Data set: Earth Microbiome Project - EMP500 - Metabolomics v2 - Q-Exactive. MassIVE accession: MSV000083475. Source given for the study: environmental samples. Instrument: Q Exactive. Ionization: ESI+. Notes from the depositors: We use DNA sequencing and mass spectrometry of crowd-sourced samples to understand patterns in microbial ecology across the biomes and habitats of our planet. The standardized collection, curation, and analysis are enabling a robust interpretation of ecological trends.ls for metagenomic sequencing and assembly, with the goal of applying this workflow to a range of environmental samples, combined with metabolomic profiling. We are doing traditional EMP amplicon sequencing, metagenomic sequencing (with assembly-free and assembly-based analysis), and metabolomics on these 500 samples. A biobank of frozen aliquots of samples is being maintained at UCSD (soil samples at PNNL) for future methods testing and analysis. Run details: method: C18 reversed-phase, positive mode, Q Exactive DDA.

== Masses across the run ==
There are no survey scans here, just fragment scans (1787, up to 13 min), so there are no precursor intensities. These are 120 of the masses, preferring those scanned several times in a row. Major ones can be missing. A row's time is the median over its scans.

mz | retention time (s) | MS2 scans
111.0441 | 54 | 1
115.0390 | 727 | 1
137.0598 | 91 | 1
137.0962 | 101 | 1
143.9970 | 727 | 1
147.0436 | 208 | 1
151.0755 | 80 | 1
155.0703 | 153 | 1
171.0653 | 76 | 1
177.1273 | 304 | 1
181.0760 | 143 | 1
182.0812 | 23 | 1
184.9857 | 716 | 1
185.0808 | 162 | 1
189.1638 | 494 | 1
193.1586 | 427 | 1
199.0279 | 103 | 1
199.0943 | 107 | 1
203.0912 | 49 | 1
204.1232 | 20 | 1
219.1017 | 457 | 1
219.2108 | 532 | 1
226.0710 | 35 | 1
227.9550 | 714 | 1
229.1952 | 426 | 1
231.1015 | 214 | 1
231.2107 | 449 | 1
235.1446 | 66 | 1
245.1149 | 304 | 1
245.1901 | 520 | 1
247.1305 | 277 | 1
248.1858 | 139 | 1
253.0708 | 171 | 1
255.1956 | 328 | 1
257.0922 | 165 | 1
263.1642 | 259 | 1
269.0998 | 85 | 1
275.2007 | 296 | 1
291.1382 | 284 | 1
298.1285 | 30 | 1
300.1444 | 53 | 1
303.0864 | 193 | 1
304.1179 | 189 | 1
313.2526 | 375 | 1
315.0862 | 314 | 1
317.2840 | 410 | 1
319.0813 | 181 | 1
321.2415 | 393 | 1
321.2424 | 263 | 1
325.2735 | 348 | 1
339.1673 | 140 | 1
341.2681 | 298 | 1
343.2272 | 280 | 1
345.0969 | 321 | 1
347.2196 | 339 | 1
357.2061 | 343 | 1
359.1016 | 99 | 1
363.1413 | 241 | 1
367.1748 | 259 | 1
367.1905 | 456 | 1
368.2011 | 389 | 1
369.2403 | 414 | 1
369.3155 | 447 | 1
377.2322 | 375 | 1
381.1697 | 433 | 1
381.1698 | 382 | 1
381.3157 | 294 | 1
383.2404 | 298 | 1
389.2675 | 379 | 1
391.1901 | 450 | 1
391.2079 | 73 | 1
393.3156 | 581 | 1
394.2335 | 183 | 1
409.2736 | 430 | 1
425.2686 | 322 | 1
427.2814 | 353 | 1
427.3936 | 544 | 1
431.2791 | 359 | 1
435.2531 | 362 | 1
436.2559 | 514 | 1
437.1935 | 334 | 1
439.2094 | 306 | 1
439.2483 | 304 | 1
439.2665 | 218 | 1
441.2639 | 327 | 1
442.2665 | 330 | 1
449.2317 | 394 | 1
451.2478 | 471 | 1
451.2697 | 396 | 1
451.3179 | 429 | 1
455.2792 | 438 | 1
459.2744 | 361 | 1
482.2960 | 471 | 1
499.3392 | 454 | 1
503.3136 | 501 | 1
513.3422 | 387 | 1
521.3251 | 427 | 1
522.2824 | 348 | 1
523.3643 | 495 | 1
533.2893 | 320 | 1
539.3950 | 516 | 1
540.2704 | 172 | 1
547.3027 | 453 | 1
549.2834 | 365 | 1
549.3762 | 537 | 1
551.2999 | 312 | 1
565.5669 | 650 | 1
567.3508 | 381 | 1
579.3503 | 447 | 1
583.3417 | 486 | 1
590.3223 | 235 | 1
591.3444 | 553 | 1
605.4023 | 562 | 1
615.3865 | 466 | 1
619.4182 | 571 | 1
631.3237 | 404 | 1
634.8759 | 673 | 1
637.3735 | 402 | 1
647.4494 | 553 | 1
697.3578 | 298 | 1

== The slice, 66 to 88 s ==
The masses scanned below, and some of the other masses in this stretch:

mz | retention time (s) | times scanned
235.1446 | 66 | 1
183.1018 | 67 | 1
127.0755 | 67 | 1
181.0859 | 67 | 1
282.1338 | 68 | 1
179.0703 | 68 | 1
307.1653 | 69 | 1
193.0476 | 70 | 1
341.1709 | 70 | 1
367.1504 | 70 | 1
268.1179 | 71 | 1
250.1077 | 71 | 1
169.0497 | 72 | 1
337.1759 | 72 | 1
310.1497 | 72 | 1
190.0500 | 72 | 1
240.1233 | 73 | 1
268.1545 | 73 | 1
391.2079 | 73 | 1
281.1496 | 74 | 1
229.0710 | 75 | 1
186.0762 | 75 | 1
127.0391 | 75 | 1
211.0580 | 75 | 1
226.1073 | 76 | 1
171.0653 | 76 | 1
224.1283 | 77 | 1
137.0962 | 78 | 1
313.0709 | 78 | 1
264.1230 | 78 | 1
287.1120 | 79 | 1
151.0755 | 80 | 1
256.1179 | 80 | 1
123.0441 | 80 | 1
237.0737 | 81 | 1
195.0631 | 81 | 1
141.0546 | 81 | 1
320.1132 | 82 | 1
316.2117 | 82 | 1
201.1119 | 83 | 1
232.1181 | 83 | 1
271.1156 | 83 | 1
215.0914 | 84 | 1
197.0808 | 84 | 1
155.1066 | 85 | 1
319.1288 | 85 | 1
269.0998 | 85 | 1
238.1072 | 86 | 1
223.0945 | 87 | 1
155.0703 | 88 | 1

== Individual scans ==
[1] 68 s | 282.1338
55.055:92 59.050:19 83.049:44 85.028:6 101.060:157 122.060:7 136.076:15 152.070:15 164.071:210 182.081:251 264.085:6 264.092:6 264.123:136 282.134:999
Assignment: Best ion formula, uncertain: C14H20NO5+. Estimated probability 0.66.
Peak assignments: 282.134 C14H20NO5+ precursor; 264.123 C14H18NO4+ (loss of H2O); 182.081 C9H12NO3+; 164.071 C9H10NO2+; 152.070 C8H10NO2+; 136.076 C8H10NO+; 101.060 C5H9O2+; 83.049 C5H7O+; 59.050 C3H7O+; 55.055 C4H7+

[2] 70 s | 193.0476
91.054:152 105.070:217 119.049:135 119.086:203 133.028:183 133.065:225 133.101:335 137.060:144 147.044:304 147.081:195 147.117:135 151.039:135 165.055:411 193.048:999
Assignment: Best ion formula, uncertain: C8H10NaO4+. This ion alone may not settle the call.

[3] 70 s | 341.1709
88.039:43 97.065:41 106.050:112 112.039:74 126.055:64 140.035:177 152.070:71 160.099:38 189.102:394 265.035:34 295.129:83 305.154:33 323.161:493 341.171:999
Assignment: Likely formula C16H24N2O6 ([M+H]+, ion C16H25N2O6+). Estimated probability 0.85.
Peak assignments: 341.171 C16H25N2O6+ precursor; 323.161 C16H23N2O5+ (loss of H2O); 295.129 C14H19N2O5+ (loss of C2H6O); 189.102 C11H13N2O+; 152.070 C8H10NO2+; 140.035 C6H6NO3+; 126.055 C6H8NO2+; 112.039 C5H6NO2+; 106.050 C3H8NO3+; 97.065 C6H9O+; 88.039 C3H6NO2+
Ranked candidates for C16H24N2O6 [M+H]+: Pirisudanol, Cc1ncc(COC(=O)CCC(=O)OCCN(C)C)c(CO)c1O (0.14); other (0.86)

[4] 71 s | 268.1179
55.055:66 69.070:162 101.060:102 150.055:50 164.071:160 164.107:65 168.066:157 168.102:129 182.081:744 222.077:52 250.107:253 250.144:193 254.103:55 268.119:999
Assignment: Likely formula C13H17NO5 ([M+H]+, ion C13H18NO5+). Estimated probability 0.86.
Peak assignments: 268.119 C13H18NO5+ precursor; 254.103 C12H16NO5+ (loss of CH2); 250.107 C13H16NO4+ (loss of H2O); 222.077 C11H12NO4+ (loss of C2H6O); 182.081 C9H12NO3+ (loss of C4H6O2); 168.102 C9H14NO2+; 168.066 C8H10NO3+; 164.107 C10H14NO+; 164.071 C9H10NO2+; 150.055 C8H8NO2+; 101.060 C5H9O2+; 69.070 C5H9+; 55.055 C4H7+

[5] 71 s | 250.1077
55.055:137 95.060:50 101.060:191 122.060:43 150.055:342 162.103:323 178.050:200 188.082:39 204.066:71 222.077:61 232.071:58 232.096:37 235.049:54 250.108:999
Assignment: Appears at about the same time as scan 4, and the two masses fit one molecule, C13H17NO5, as [M+H]+ there and [M+H-H2O]+ here. That would make the ion C13H16NO4+.
Peak assignments: 250.108 C13H16NO4+ precursor; 232.096 C13H14NO3+ (loss of H2O); 222.077 C11H12NO4+ (loss of C2H4); 204.066 C11H10NO3+ (loss of C2H6O); 178.050 C9H8NO3+ (loss of C4H8O); 150.055 C8H8NO2+; 122.060 C7H8NO+; 101.060 C5H9O2+; 55.055 C4H7+

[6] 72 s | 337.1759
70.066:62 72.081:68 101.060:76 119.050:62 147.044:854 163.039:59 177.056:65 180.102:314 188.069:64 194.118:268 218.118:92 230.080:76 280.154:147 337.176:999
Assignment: Best ion formula, uncertain: C17H25N2O5+. This ion alone may not settle the call. Estimated probability 0.73.
Peak assignments: 337.176 C17H25N2O5+ precursor; 280.154 C15H22NO4+ (loss of C2H3NO); 218.118 C13H16NO2+; 194.118 C11H16NO2+; 180.102 C10H14NO2+; 163.039 C9H7O3+; 147.044 C9H7O2+; 119.050 C8H7O+; 101.060 C5H9O2+; 72.081 C4H10N+; 70.066 C4H8N+

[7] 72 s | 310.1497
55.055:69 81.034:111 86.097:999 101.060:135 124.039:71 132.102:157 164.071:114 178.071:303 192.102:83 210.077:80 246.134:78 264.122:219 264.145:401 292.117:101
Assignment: Composition C12H24NO8+; not identified further. Estimated probability 1.00. Class: Carboxylic acids and derivatives.
Peak assignments: 264.145 C11H22NO6+ (loss of CH2O2); 246.134 C11H20NO5+ (loss of CH2O2 + H2O); 210.077 C10H12NO4+; 192.102 C11H14NO2+; 178.071 C6H12NO5+; 164.071 C9H10NO2+; 132.102 C6H14NO2+; 124.039 C6H6NO2+; 101.060 C5H9O2+; 86.097 C5H12N+; 81.034 C5H5O+; 55.055 C4H7+

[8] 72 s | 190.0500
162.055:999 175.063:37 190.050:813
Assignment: Likely formula C10H7NO3 ([M+H]+, ion C10H8NO3+). Estimated probability 0.87.
Peak assignments: 190.050 C10H8NO3+ precursor; 162.055 C9H8NO2+ (loss of CO)
Ranked candidates for C10H7NO3 [M+H]+: Kynurenic acid, O=C(O)c1cc(=O)c2ccccc2[nH]1 (0.45); 8-hydroxy-2-quinolinecarboxylic acid, O=C(O)c1ccc2cccc(O)c2n1 (0.05); other (0.50)

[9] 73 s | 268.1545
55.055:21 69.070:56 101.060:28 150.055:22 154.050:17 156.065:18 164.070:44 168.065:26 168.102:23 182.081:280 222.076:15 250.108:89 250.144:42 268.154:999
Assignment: Likely formula C14H21NO4 ([M+H]+, ion C14H22NO4+). Estimated probability 0.83.
Peak assignments: 268.154 C14H22NO4+ precursor; 250.144 C14H20NO3+ (loss of H2O); 182.081 C9H12NO3+ (loss of C5H10O); 168.102 C9H14NO2+; 168.065 C8H10NO3+; 164.070 C9H10NO2+; 156.065 C7H10NO3+; 154.050 C7H8NO3+; 150.055 C8H8NO2+; 101.060 C5H9O2+; 69.070 C5H9+; 55.055 C4H7+

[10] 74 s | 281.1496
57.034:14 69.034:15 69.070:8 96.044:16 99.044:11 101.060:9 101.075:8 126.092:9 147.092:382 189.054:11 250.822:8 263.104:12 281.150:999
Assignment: Best ion formula, uncertain: C14H21N2O4+. Estimated probability 0.77.
Peak assignments: 281.150 C14H21N2O4+ precursor; 147.092 C9H11N2+; 96.044 C5H6NO+

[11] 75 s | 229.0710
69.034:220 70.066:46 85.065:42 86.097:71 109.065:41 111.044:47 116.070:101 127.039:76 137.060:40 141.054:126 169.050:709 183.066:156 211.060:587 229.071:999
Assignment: Formula C10H12O6 ([M+H]+), rings plus double bonds: 5. No structure assigned.
Peak assignments: 229.071 C10H13O6+ precursor; 211.060 C10H11O5+ (loss of H2O); 183.066 C9H11O4+ (loss of CH2O2); 169.050 C8H9O4+ (loss of C2H4O2); 141.054 C7H9O3+ (loss of C3H4O3); 137.060 C8H9O2+ (loss of C2H4O4); 127.039 C6H7O3+; 111.044 C6H7O2+; 109.065 C7H9O+; 85.065 C5H9O+; 69.034 C4H5O+

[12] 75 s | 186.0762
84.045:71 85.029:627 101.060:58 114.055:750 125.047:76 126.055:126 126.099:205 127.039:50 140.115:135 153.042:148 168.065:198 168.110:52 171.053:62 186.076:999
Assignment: Composition C8H12NO4+; not identified further. Estimated probability 0.99.
Peak assignments: 186.076 C8H12NO4+ precursor; 168.065 C8H10NO3+ (loss of H2O); 153.042 C7H7NO3+•; 127.039 C6H7O3+ (loss of C2H5NO); 126.055 C6H8NO2+ (loss of C2H4O2); 125.047 C6H7NO2+•; 114.055 C5H8NO2+ (loss of C3H4O2); 101.060 C5H9O2+ (loss of C3H3NO2); 85.029 C4H5O2+; 84.045 C4H6NO+

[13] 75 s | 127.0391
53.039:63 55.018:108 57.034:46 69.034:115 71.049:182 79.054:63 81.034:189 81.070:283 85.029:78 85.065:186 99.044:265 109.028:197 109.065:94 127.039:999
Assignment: Composition C6H7O3+; not identified further. Estimated probability 0.99.
Peak assignments: 127.039 C6H7O3+ precursor; 109.028 C6H5O2+ (loss of H2O); 99.044 C5H7O2+ (loss of CO); 85.029 C4H5O2+ (loss of C2H2O); 81.034 C5H5O+ (loss of CH2O2); 71.049 C4H7O+ (loss of C2O2); 69.034 C4H5O+ (loss of C2H2O2); 57.034 C3H5O+ (loss of C3H2O2); 55.018 C3H3O+ (loss of C3H4O2); 53.039 C4H5+ (loss of C2H2O3)

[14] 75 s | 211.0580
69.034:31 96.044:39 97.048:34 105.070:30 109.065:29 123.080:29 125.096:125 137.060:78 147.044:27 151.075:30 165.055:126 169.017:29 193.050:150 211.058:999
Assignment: Fragments with one fitting formula: 123.080 C8H11O+, 109.065 C7H9O+, 69.034 C4H5O+.

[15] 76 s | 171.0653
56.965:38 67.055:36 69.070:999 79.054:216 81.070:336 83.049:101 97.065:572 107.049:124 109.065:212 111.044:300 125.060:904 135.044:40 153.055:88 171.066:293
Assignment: Likely formula C8H10O4 ([M+H]+, ion C8H11O4+). Estimated probability 0.82.
Peak assignments: 171.066 C8H11O4+ precursor; 153.055 C8H9O3+ (loss of H2O); 125.060 C7H9O2+ (loss of CH2O2); 111.044 C6H7O2+ (loss of C2H4O2); 109.065 C7H9O+ (loss of CH2O3); 107.049 C7H7O+ (loss of CH2O2 + H2O); 97.065 C6H9O+ (loss of C2H2O3); 83.049 C5H7O+ (loss of C3H4O3); 81.070 C6H9+ (loss of C2H2O4); 79.054 C6H7+ (loss of C2H4O4); 69.070 C5H9+

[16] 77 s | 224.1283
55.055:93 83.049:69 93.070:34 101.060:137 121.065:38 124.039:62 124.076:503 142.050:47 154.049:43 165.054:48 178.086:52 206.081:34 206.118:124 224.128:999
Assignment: Composition C12H18NO3+; not identified further. Estimated probability 1.00.
Peak assignments: 224.128 C12H18NO3+ precursor; 206.118 C12H16NO2+ (loss of H2O); 178.086 C10H12NO2+ (loss of C2H6O); 165.054 C9H9O3+ (loss of C3H9N); 154.049 C7H8NO3+ (loss of C5H10); 142.050 C6H8NO3+ (loss of C6H10); 124.076 C7H10NO+; 124.039 C6H6NO2+; 121.065 C8H9O+; 101.060 C5H9O2+; 93.070 C7H9+; 83.049 C5H7O+; 55.055 C4H7+

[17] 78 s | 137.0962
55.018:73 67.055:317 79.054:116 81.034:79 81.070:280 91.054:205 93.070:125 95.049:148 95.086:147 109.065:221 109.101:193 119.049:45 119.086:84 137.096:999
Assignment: Composition C9H13O+; not identified further. Estimated probability 1.00.
Peak assignments: 137.096 C9H13O+ precursor; 119.086 C9H11+ (loss of H2O); 109.101 C8H13+ (loss of CO); 109.065 C7H9O+ (loss of C2H4); 95.086 C7H11+ (loss of C2H2O); 95.049 C6H7O+ (loss of C3H6); 93.070 C7H9+ (loss of C2H4O); 91.054 C7H7+ (loss of C2H6O); 81.070 C6H9+ (loss of C3H4O); 81.034 C5H5O+ (loss of C4H8); 79.054 C6H7+ (loss of C3H6O); 67.055 C5H7+ (loss of C4H6O); 55.018 C3H3O+ (loss of C6H10)

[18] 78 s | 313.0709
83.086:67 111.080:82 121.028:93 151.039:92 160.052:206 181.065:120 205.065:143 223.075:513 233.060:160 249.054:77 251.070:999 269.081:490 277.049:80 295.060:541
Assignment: Tentatively O=C(O)c1cc(-c2ccc(O)c(O)c2)c2cc(O)c(O)cc2c1 or a related isomer (C17H12O6, [M+H]+). Estimated probability 0.52. Class: Naphthalenes.
Peak assignments: 295.060 C17H11O5+ (loss of H2O); 277.049 C17H9O4+ (loss of 2 H2O); 269.081 C16H13O4+ (loss of CO2); 251.070 C16H11O3+ (loss of CH2O3); 249.054 C16H9O3+ (loss of CH2O2 + H2O); 233.060 C16H9O2+ (loss of CH4O4); 223.075 C15H11O2+ (loss of C2H2O4); 205.065 C15H9O+; 181.065 C13H9O+; 160.052 C10H8O2+•; 151.039 C8H7O3+; 121.028 C7H5O2+
Ranked candidates for C17H12O6 [M+H]+: O=C(O)c1cc(-c2ccc(O)c(O)c2)c2cc(O)c(O)cc2c1 (0.19); O=C(O)c1ccc2c(-c3ccc(O)c(O)c3)cc(O)c(O)c2c1 (0.04); other (0.77)

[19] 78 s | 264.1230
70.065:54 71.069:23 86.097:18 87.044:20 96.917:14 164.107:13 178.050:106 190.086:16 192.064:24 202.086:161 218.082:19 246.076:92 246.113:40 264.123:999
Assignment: Composition C14H18NO4+; not identified further. Estimated probability 0.97.
Peak assignments: 264.123 C14H18NO4+ precursor; 246.113 C14H16NO3+ (loss of H2O); 218.082 C12H12NO3+ (loss of C2H6O); 202.086 C12H12NO2+ (loss of C2H6O2); 190.086 C11H12NO2+ (loss of C3H6O2); 178.050 C9H8NO3+ (loss of C5H10O); 164.107 C10H14NO+; 87.044 C4H7O2+; 86.097 C5H12N+; 70.065 C4H8N+

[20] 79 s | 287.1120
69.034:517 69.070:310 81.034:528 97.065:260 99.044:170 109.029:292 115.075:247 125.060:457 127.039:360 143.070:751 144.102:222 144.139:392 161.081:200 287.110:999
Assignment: Neutral losses: C6H10O5 to 125.060. Fragments with one fitting formula: 161.081 C7H13O4+, 144.102 C7H14NO2+, 143.070 C7H11O3+, 127.039 C6H7O3+, 125.060 C7H9O2+, 115.075 C6H11O2+, 109.029 C6H5O2+, 99.044 C5H7O2+, 97.065 C6H9O+, 81.034 C5H5O+, 69.070 C5H9+, 69.034 C4H5O+.

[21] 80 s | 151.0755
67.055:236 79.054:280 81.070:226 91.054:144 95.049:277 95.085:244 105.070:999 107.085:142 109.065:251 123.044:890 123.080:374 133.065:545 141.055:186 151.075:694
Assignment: Composition C9H11O2+; not identified further. Estimated probability 1.00.
Peak assignments: 151.075 C9H11O2+ precursor; 133.065 C9H9O+ (loss of H2O); 123.080 C8H11O+ (loss of CO); 123.044 C7H7O2+ (loss of C2H4); 109.065 C7H9O+ (loss of C2H2O); 107.085 C8H11+ (loss of CO2); 105.070 C8H9+ (loss of CH2O2); 95.085 C7H11+ (loss of C2O2); 95.049 C6H7O+ (loss of C3H4O); 91.054 C7H7+ (loss of C2H4O2); 81.070 C6H9+ (loss of C3H2O2); 79.054 C6H7+ (loss of C3H4O2); 67.055 C5H7+ (loss of C4H4O2)

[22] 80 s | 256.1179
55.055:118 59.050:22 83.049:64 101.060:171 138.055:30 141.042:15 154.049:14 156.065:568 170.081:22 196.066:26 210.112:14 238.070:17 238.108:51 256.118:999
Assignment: Likely formula C12H17NO5 ([M+H]+, ion C12H18NO5+). Estimated probability 0.85. Class: Pyridines and derivatives.
Peak assignments: 256.118 C12H18NO5+ precursor; 238.108 C12H16NO4+ (loss of H2O); 156.065 C7H10NO3+; 138.055 C7H8NO2+; 101.060 C5H9O2+; 83.049 C5H7O+; 55.055 C4H7+

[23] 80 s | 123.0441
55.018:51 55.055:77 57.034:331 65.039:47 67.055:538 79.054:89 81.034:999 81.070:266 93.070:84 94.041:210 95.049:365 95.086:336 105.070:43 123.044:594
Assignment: Composition C7H7O2+; not identified further. Estimated probability 1.00.
Peak assignments: 123.044 C7H7O2+ precursor; 95.049 C6H7O+ (loss of CO); 94.041 C6H6O+•; 81.034 C5H5O+ (loss of C2H2O); 79.054 C6H7+ (loss of CO2); 67.055 C5H7+ (loss of C2O2); 65.039 C5H5+ (loss of C2H2O2); 57.034 C3H5O+ (loss of C4H2O); 55.018 C3H3O+ (loss of C4H4O)

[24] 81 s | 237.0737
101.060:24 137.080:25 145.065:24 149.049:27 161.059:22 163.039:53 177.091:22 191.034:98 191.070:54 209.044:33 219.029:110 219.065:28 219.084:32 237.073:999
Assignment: Best ion formula, uncertain: C10H14NaO5+. This ion alone may not settle the call.

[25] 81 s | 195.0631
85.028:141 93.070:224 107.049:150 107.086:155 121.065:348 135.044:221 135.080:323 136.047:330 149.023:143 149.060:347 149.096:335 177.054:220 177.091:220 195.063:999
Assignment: Composition C8H12NaO4+; not identified further. This ion alone may not settle the call.

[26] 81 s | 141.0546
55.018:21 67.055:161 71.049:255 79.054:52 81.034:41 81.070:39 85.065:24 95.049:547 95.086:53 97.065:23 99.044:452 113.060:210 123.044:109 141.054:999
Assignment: Composition C7H9O3+; not identified further. Estimated probability 0.99.
Peak assignments: 141.054 C7H9O3+ precursor; 123.044 C7H7O2+ (loss of H2O); 113.060 C6H9O2+ (loss of CO); 99.044 C5H7O2+ (loss of C2H2O); 97.065 C6H9O+ (loss of CO2); 95.049 C6H7O+ (loss of CH2O2); 85.065 C5H9O+ (loss of C2O2); 81.034 C5H5O+ (loss of C2H4O2); 79.054 C6H7+ (loss of CH2O3); 71.049 C4H7O+ (loss of C3H2O2); 67.055 C5H7+ (loss of C2H2O3)

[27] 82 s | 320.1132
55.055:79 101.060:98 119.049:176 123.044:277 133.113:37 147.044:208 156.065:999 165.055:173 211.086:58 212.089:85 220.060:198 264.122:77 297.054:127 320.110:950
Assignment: Formula candidates: C16H18NO6+, score 0.85. Top candidate: [M+H]+ of C16H17NO6. Assuming C16H18NO6+: assigned ions: 264.122 C14H18NO4+, 220.060 C11H10NO4+, 165.055 C9H9O3+, 156.065 C7H10NO3+, 147.044 C9H7O2+, 123.044 C7H7O2+, 119.049 C8H7O+, 101.060 C5H9O2+, 55.055 C4H7+.

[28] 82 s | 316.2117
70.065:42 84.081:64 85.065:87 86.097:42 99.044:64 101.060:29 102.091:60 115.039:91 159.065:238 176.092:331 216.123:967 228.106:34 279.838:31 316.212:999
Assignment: Tentatively COC(=O)CCC(=O)OCCN1C(C)(C)CC(O)CC1(C)C (C16H29NO5, [M+H]+). Estimated probability 0.64.
Peak assignments: 316.212 C16H30NO5+ precursor; 216.123 C10H18NO4+; 176.092 C7H14NO4+; 159.065 C7H11O4+; 115.039 C5H7O3+; 102.091 C5H12NO+; 99.044 C5H7O2+; 86.097 C5H12N+; 85.065 C5H9O+; 84.081 C5H10N+; 70.065 C4H8N+
Ranked candidates for C16H29NO5 [M+H]+: COC(=O)CCC(=O)OCCN1C(C)(C)CC(O)CC1(C)C (0.64); C=C(CC(=O)OC)OOCCN1C(C)(C)CC(O)CC1(C)C (0.06); COC(=O)CCC(=O)OCCN1C(C)(C)CCC(O)C1(C)C (0.03); other (0.27)

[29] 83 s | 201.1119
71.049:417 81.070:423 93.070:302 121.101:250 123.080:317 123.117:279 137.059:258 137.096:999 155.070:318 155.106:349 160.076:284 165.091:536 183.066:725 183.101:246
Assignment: Neutral losses: 2 H2O to 165.091, CH2O2 to 155.106, C2H6O to 155.070, CH2O2 + H2O to 137.096. Fragments with one fitting formula: 155.106 C9H15O2+, 155.070 C8H11O3+, 137.096 C9H13O+, 123.117 C9H15+, 123.080 C8H11O+, 93.070 C7H9+, 81.070 C6H9+, 71.049 C4H7O+.

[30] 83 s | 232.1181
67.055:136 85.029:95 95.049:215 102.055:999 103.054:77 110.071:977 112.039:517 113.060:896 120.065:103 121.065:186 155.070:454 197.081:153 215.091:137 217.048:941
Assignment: Best ion formula, uncertain: C10H18NO5+. Estimated probability 0.87. Class: Carboxylic acids and derivatives.
Peak assignments: 215.091 C10H15O5+ (loss of NH3); 197.081 C10H13O4+ (loss of H2O + NH3); 155.070 C8H11O3+ (loss of C2H7NO2); 121.065 C8H9O+; 120.065 C4H10NO3+; 113.060 C6H9O2+; 112.039 C5H6NO2+; 103.054 C8H7+; 102.055 C4H8NO2+; 95.049 C6H7O+; 85.029 C4H5O2+; 67.055 C5H7+

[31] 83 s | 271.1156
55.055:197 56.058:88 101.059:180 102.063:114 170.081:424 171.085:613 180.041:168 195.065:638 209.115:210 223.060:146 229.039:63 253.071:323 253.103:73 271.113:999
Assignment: Fragments with one fitting formula: 101.059 C5H9O2+.

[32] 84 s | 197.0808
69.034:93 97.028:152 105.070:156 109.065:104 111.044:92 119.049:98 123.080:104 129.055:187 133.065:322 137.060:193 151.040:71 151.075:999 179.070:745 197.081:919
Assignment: Composition C10H13O4+; not identified further. Estimated probability 1.00.
Peak assignments: 197.081 C10H13O4+ precursor; 179.070 C10H11O3+ (loss of H2O); 151.075 C9H11O2+ (loss of CH2O2); 151.040 C8H7O3+ (loss of C2H6O); 137.060 C8H9O2+ (loss of C2H4O2); 133.065 C9H9O+ (loss of CH2O2 + H2O); 129.055 C6H9O3+ (loss of C4H4O); 123.080 C8H11O+ (loss of C2H2O3); 119.049 C8H7O+ (loss of C2H6O3); 111.044 C6H7O2+ (loss of C4H6O2); 109.065 C7H9O+ (loss of C3H4O3); 105.070 C8H9+ (loss of C2H4O4); 97.028 C5H5O2+; 69.034 C4H5O+

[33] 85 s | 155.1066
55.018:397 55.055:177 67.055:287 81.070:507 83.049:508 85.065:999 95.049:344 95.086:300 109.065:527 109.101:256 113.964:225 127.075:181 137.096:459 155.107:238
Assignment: Composition C9H15O2+; not identified further. Estimated probability 1.00.
Peak assignments: 155.107 C9H15O2+ precursor; 137.096 C9H13O+ (loss of H2O); 127.075 C7H11O2+ (loss of C2H4); 109.101 C8H13+ (loss of CH2O2); 109.065 C7H9O+ (loss of C2H6O); 95.086 C7H11+ (loss of C2H4O2); 95.049 C6H7O+ (loss of C3H8O); 85.065 C5H9O+ (loss of C4H6O); 83.049 C5H7O+ (loss of C4H8O); 81.070 C6H9+ (loss of C3H6O2); 67.055 C5H7+ (loss of C4H8O2); 55.055 C4H7+; 55.018 C3H3O+

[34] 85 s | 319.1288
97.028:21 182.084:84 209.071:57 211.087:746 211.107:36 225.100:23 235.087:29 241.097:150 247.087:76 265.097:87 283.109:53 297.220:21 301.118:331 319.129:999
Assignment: Likely formula C16H18N2O5 ([M+H]+, ion C16H19N2O5+). Estimated probability 0.99.
Peak assignments: 319.129 C16H19N2O5+ precursor; 301.118 C16H17N2O4+ (loss of H2O); 265.097 C16H13N2O2+ (loss of 3 H2O); 247.087 C16H11N2O+; 241.097 C14H13N2O2+ (loss of C2H6O3); 211.107 C10H15N2O3+; 211.087 C13H11N2O+; 209.071 C13H9N2O+; 182.084 C12H10N2+•
Ranked candidates for C16H18N2O5 [M+H]+: 1-(1H-perimidin-2-yl)pentane-1,2,3,4,5-pentol, OCC(O)C(O)C(O)C(O)C1=Nc2cccc3cccc(c23)N1 (0.16); 1-(9H-pyrido[3,4-b]indol-1-yl)pentane-1,2,3,4,5-pentol, OCC(O)C(O)C(O)C(O)c1nccc2c1[nH]c1ccccc12 (in silico) (0.13); 1-(1H-benzo[f]benzimidazol-2-yl)pentane-1,2,3,4,5-pentol, OCC(O)C(O)C(O)C(O)c1nc2cc3ccccc3cc2[nH]1 (0.13); OCc1cc2c([nH]c3ccccc32)c(C(O)C(O)C(O)CO)n1 (0.06); other (0.52)

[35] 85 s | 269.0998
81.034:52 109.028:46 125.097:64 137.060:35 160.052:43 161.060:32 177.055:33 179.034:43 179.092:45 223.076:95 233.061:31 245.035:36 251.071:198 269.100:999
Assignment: Composition C11H18NaO6+; not identified further. This ion alone may not settle the call.

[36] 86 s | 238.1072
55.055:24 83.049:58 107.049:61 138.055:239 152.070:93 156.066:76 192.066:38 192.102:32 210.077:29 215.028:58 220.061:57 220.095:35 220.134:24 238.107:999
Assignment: Composition C12H16NO4+; not identified further. Estimated probability 0.96.
Peak assignments: 238.107 C12H16NO4+ precursor; 192.102 C11H14NO2+ (loss of CH2O2); 192.066 C10H10NO3+ (loss of C2H6O); 156.066 C7H10NO3+ (loss of C5H6O); 152.070 C8H10NO2+ (loss of C4H6O2); 138.055 C7H8NO2+; 107.049 C7H7O+; 83.049 C5H7O+; 55.055 C4H7+

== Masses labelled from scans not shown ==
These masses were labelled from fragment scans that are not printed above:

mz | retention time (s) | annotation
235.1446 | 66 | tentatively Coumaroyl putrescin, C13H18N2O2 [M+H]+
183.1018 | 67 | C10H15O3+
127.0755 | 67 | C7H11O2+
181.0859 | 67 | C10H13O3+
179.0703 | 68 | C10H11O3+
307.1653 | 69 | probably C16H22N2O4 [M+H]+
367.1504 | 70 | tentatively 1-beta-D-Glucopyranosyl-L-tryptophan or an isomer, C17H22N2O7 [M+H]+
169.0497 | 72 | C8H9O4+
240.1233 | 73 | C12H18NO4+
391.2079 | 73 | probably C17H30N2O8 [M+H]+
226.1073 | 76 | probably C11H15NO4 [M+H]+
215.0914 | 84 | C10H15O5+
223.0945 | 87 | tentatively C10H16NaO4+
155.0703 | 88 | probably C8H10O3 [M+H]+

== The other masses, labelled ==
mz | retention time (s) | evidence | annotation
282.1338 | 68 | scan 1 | tentatively C14H20NO5+
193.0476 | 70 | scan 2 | tentatively C8H10NaO4+
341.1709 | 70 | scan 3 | probably C16H24N2O6 [M+H]+
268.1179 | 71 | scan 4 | probably C13H17NO5 [M+H]+
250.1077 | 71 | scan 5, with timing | probably [M+H-H2O]+ of the molecule that gives 268.1179 (C13H17NO5)
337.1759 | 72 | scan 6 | tentatively C17H25N2O5+
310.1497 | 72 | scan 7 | C12H24NO8+
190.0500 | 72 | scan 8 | probably C10H7NO3 [M+H]+
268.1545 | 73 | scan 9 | probably C14H21NO4 [M+H]+
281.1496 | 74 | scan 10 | tentatively C14H21N2O4+
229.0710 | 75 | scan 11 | probably C10H12O6 [M+H]+
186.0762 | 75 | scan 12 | C8H12NO4+
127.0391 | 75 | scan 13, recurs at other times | C6H7O3+ (perhaps background, or a peak's tail)
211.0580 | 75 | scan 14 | not assigned
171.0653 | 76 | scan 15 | probably C8H10O4 [M+H]+
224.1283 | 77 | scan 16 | C12H18NO3+
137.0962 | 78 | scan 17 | C9H13O+
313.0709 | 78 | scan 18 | tentatively O=C(O)c1cc(-c2ccc(O)c(O)c2)c2cc(O)c(O)cc2c1 or an isomer, C17H12O6 [M+H]+
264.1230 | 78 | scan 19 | C14H18NO4+
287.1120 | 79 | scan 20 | not assigned
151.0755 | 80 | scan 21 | C9H11O2+
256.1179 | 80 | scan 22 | probably C12H17NO5 [M+H]+
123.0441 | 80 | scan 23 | C7H7O2+
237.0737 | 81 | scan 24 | tentatively C10H14NaO5+
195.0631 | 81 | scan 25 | probably C8H12NaO4+
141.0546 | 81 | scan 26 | C7H9O3+
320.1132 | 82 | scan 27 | not assigned
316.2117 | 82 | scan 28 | tentatively COC(=O)CCC(=O)OCCN1C(C)(C)CC(O)CC1(C)C, C16H29NO5 [M+H]+, usually a lab contaminant
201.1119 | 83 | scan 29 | not assigned
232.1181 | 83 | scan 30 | tentatively C10H18NO5+
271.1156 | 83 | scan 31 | not assigned
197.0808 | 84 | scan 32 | C10H13O4+
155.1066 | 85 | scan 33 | C9H15O2+
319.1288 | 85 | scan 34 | probably C16H18N2O5 [M+H]+
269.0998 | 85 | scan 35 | probably C11H18NaO6+
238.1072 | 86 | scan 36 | C12H16NO4+

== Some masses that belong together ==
- At 71 s, 2 masses probably come from one molecule, C13H17NO5: 268.1179 [M+H]+ and 250.1077 [M+H-H2O]+.